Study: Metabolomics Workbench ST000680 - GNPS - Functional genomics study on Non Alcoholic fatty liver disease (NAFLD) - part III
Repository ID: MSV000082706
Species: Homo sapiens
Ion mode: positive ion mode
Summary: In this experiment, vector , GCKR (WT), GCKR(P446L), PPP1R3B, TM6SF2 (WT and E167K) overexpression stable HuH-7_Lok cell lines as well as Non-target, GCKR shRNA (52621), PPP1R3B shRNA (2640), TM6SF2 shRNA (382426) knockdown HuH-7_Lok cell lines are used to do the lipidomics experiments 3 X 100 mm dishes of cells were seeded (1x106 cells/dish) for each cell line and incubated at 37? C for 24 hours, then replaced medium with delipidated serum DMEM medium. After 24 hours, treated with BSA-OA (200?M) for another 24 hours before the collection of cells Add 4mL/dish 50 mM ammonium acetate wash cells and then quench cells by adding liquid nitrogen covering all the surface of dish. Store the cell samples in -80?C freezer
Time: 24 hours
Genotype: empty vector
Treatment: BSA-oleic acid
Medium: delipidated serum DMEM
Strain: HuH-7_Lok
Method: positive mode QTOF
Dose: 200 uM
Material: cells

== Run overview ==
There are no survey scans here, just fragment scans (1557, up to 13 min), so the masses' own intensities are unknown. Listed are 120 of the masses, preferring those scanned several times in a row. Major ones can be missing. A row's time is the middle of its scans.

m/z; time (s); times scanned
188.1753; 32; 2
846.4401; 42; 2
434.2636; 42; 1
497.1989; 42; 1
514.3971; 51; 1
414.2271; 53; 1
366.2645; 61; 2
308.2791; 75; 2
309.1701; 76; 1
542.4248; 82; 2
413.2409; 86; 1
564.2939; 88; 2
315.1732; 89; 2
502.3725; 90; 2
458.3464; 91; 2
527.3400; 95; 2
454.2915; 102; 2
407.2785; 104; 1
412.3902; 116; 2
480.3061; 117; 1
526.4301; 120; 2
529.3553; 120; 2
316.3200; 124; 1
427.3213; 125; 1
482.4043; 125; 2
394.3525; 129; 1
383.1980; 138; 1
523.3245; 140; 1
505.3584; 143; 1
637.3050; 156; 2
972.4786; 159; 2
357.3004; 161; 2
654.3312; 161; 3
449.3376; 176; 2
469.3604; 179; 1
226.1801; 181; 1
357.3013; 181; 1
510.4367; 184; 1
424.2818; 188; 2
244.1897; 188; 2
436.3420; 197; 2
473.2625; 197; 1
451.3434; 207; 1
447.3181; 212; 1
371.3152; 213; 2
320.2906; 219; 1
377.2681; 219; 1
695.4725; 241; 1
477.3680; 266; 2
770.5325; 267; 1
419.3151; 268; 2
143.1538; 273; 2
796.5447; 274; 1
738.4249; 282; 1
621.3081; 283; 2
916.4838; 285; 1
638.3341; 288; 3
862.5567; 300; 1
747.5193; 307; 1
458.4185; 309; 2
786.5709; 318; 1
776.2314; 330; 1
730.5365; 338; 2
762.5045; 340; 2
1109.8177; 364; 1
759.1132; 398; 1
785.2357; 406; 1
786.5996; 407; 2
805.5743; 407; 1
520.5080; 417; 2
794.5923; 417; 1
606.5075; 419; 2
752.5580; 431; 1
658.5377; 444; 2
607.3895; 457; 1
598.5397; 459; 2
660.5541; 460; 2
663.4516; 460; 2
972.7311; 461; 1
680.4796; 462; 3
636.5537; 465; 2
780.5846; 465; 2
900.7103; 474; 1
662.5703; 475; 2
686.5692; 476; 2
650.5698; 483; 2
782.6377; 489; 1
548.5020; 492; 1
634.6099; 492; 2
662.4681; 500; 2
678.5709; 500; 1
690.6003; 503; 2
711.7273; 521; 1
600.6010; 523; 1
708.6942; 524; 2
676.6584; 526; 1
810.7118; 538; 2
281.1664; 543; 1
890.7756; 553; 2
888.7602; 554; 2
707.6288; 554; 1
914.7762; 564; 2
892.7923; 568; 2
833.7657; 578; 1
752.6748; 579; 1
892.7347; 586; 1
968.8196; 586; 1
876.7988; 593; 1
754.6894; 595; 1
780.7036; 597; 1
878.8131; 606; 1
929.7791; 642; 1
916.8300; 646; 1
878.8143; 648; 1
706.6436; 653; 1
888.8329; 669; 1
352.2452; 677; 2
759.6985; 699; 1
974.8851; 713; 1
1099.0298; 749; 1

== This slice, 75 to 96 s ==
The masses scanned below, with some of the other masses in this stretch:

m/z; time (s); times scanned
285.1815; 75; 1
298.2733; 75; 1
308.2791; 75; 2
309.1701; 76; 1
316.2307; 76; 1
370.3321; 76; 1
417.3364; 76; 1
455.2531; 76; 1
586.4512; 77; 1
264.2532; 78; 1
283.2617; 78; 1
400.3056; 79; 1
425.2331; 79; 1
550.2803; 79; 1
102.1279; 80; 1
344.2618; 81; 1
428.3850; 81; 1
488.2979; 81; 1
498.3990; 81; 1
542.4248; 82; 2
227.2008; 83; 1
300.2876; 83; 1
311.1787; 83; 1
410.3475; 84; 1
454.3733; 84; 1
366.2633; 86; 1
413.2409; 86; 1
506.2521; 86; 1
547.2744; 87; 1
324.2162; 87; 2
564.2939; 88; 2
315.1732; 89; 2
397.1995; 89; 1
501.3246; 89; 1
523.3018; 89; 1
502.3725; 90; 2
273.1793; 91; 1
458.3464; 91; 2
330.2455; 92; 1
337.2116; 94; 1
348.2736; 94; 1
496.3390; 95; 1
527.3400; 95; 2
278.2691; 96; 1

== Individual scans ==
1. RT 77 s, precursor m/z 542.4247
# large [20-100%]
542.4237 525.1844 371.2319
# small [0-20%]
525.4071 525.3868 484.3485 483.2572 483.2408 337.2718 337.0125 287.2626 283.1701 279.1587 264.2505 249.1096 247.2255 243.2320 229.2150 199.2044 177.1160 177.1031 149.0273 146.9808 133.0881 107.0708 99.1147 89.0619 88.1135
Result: Composition C27H60NO9+; not identified further. This scan alone may not settle the call.

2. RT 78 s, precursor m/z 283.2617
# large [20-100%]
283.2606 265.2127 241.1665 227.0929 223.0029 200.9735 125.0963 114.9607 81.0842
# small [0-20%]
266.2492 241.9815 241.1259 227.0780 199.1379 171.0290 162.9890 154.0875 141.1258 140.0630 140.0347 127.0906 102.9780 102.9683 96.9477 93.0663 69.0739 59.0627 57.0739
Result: Small ions: 125.0963 C8H13O+.

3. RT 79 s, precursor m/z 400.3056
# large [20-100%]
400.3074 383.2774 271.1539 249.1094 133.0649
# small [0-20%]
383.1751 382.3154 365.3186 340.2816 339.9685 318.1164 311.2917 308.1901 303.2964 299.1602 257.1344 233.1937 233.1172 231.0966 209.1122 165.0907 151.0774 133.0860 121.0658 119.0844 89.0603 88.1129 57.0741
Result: Tentatively Triton X-45(n=4), CC(C)(C)CC(C)(C)c1ccc(OCCOCCOCCOCCO)cc1 (C22H38O5, [M+NH4]+). Confidence 0.55. Likely class: Benzene and substituted derivatives.
Fragment ions: 119.0844 = C9H11+ | 133.0649 = C9H9O+ | 165.0907 = C10H13O2+ | 271.1539 = C14H23O5+ | 383.2774 = C22H39O5+ loss of NH3 | 400.3074 = C22H42NO5+ precursor
Possible structures for C22H38O5 [M+NH4]+ (probability): Triton X-45(n=4), CC(C)(C)CC(C)(C)c1ccc(OCCOCCOCCOCCO)cc1, p=55% | CCCCCC(C)(C)c1ccc(OCCOCCOCCOCCO)cc1, p=3% | none of these, p=42%

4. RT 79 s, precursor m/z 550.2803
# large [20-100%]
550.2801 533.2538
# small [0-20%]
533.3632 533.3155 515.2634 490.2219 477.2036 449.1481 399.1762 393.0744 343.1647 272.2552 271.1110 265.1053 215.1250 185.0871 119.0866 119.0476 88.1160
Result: Losses from the precursor: NH3 to 533.2538.

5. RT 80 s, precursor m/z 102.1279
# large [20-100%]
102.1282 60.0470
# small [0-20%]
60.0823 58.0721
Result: Best ion formula, uncertain: C6H16N+.

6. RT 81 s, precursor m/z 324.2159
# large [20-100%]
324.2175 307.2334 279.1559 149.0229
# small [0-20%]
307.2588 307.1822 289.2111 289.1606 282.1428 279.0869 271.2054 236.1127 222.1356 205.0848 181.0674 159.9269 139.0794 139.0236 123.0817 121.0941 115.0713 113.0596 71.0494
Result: Composition C18H30NO4+; not identified further. This scan alone may not settle the call.

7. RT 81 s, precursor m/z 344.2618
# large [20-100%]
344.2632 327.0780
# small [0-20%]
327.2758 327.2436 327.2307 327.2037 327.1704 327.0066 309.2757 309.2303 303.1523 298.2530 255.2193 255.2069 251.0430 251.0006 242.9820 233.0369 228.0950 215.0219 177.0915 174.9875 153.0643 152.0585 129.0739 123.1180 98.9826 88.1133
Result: Best ion formula, uncertain: C19H38NO2S+. Much of the strong signal is not assigned to this ion.

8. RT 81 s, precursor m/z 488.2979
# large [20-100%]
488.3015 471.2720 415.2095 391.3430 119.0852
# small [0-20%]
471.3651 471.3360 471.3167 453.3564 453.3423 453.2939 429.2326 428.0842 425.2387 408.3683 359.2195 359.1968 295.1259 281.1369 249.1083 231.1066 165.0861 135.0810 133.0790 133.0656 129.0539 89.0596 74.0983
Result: Losses from the precursor: NH3 to 471.2720. Small ions: 135.0810 C9H11O+, 119.0852 C9H11+.

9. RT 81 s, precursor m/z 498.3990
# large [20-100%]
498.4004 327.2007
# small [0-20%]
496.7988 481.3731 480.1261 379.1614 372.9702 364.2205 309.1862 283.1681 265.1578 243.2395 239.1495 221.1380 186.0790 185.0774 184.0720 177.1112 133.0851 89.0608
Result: Ion C25H56NO8+, likely [M+NH4]+ of C25H52O8; structure open. Confidence 0.96.
Fragment ions: 133.0851 = C6H13O3+ | 177.1112 = C8H17O4+ | 221.1380 = C10H21O5+ | 239.1495 = C10H23O6+ | 327.2007 = C14H31O8+ | 481.3731 = C25H53O8+ loss of NH3 | 498.4004 = C25H56NO8+ precursor

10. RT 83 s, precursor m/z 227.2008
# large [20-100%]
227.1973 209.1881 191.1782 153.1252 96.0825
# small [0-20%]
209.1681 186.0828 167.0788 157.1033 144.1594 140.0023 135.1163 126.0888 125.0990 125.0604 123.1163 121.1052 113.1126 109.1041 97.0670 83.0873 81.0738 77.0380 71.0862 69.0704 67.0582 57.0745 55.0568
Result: Small ions: 123.1163 C9H15+, 71.0862 C5H11+, 69.0704 C5H9+.

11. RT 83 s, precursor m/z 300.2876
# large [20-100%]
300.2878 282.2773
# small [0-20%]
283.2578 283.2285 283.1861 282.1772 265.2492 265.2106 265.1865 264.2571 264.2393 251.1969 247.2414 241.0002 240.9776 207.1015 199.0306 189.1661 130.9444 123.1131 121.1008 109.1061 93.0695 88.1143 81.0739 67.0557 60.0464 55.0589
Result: Composition C18H38NO2+; not identified further.

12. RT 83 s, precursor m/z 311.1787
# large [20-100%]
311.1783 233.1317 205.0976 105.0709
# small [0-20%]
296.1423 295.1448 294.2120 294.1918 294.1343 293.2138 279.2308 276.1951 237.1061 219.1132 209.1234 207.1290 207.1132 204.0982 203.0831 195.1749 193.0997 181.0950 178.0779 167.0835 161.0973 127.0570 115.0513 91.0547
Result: Losses from the precursor: C6H6 to 233.1317. Small ions: 91.0547 C7H7+.

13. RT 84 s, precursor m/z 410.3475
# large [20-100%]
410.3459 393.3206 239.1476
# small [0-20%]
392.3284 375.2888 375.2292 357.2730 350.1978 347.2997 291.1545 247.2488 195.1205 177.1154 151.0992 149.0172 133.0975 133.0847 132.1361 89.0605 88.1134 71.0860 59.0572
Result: Ion C21H48NO6+, likely [M+NH4]+ of C21H44O6; structure open. This scan alone may not settle the call. Confidence 0.92.
Fragment ions: 239.1476 = C10H23O6+ | 393.3206 = C21H45O6+ loss of NH3 | 410.3459 = C21H48NO6+ precursor
Possible structures for C21H44O6 [M+NH4]+ (probability): 2-[2-[2-[2-(2-undecoxyethoxy)ethoxy]ethoxy]ethoxy]ethanol, CCCCCCCCCCCOCCOCCOCCOCCOCCO, p=42% | CCCCCCCC(C)CCOCCOCCOCCOCCOCCO, p=3% | CC(C)CCCCCCCCOCCOCCOCCOCCOCCO, p=3% | none of these, p=52%

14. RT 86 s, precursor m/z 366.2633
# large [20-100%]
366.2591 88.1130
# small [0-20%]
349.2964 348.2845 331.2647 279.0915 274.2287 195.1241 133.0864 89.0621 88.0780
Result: Small ions: 88.1130 C5H14N+. Ranked ion formulas (unconfirmed): C21H36NO4+ 0.67.

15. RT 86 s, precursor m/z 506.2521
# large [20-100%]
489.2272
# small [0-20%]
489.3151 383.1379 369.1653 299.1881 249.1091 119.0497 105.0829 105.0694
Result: Best ion formula, uncertain: C30H36NO6+. Confidence 0.57.
Fragment ions: 105.0694 = C8H9+ | 119.0497 = C8H7O+ | 489.2272 = C30H33O6+ loss of NH3

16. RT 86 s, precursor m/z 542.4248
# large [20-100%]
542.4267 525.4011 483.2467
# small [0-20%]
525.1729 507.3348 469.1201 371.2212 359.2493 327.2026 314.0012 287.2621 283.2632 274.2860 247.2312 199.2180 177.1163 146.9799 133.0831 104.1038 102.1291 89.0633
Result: Composition C27H60NO9+; not identified further. This scan alone may not settle the call.

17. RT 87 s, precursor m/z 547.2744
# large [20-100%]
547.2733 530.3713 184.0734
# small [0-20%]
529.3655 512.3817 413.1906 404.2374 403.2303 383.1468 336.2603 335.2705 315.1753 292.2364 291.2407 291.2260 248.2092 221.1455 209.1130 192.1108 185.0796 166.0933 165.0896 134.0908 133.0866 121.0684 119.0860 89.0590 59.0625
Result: Small ions: 133.0866 C6H13O3+, 119.0860 C9H11+.

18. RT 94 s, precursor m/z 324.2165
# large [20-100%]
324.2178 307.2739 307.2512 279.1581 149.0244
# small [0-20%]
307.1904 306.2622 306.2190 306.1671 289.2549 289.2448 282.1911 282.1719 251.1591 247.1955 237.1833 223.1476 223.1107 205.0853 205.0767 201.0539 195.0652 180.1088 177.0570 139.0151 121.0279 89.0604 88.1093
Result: Best ion formula, uncertain: C18H30NO4+.

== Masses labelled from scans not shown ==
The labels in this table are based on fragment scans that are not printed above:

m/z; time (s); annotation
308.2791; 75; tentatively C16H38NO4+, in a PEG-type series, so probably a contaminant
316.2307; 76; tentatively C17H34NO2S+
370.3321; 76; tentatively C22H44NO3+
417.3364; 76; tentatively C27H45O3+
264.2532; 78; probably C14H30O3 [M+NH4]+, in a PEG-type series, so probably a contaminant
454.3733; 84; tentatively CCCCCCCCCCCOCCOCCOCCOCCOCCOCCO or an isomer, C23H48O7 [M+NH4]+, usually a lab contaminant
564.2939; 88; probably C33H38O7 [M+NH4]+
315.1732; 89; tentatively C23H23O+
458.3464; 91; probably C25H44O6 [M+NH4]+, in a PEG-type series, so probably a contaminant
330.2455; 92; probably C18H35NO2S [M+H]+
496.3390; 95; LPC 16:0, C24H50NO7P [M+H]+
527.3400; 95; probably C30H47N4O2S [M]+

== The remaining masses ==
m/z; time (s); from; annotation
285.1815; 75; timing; probably [M+K]+ of the molecule that gives 264.2532 (C14H30O3), in a PEG-type series, so probably a contaminant
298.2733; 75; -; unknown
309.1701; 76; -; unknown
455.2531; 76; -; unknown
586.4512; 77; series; probably an ethoxylated polymer, one of a series with steps of C2H4O
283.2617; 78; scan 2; unknown
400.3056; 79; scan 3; tentatively Triton X-45(n=4), C22H38O5 [M+NH4]+, usually a lab contaminant
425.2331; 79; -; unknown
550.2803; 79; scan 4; unknown
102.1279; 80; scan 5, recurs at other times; tentatively C6H16N+ (perhaps background, or a peak's tail)
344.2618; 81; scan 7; tentatively C19H38NO2S+ (the spectrum may be mixed)
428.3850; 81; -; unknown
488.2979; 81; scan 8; unknown
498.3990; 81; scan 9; probably C25H52O8 [M+NH4]+, in a PEG-type series, so probably a contaminant
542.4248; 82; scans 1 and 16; probably C27H60NO9+, in a PEG-type series, so probably a contaminant
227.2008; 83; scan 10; unknown
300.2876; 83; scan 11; probably C18H38NO2+
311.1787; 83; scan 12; unknown
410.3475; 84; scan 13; probably C21H44O6 [M+NH4]+, in a PEG-type series, so probably a contaminant
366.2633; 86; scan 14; unknown
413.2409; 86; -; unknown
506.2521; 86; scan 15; tentatively C30H36NO6+
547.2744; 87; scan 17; unknown
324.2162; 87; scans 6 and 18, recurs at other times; probably C18H30NO4+ (perhaps background, or a peak's tail)
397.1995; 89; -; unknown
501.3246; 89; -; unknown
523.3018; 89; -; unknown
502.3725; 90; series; probably an ethoxylated polymer, one of a series with steps of C2H4O
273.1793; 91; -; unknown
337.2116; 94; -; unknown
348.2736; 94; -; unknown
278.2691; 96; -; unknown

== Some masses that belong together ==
- At 78 s, 2 masses probably come from one molecule, C14H30O3, in a PEG-type series, so probably a contaminant: 264.2532 [M+NH4]+ and 285.1815 [M+K]+.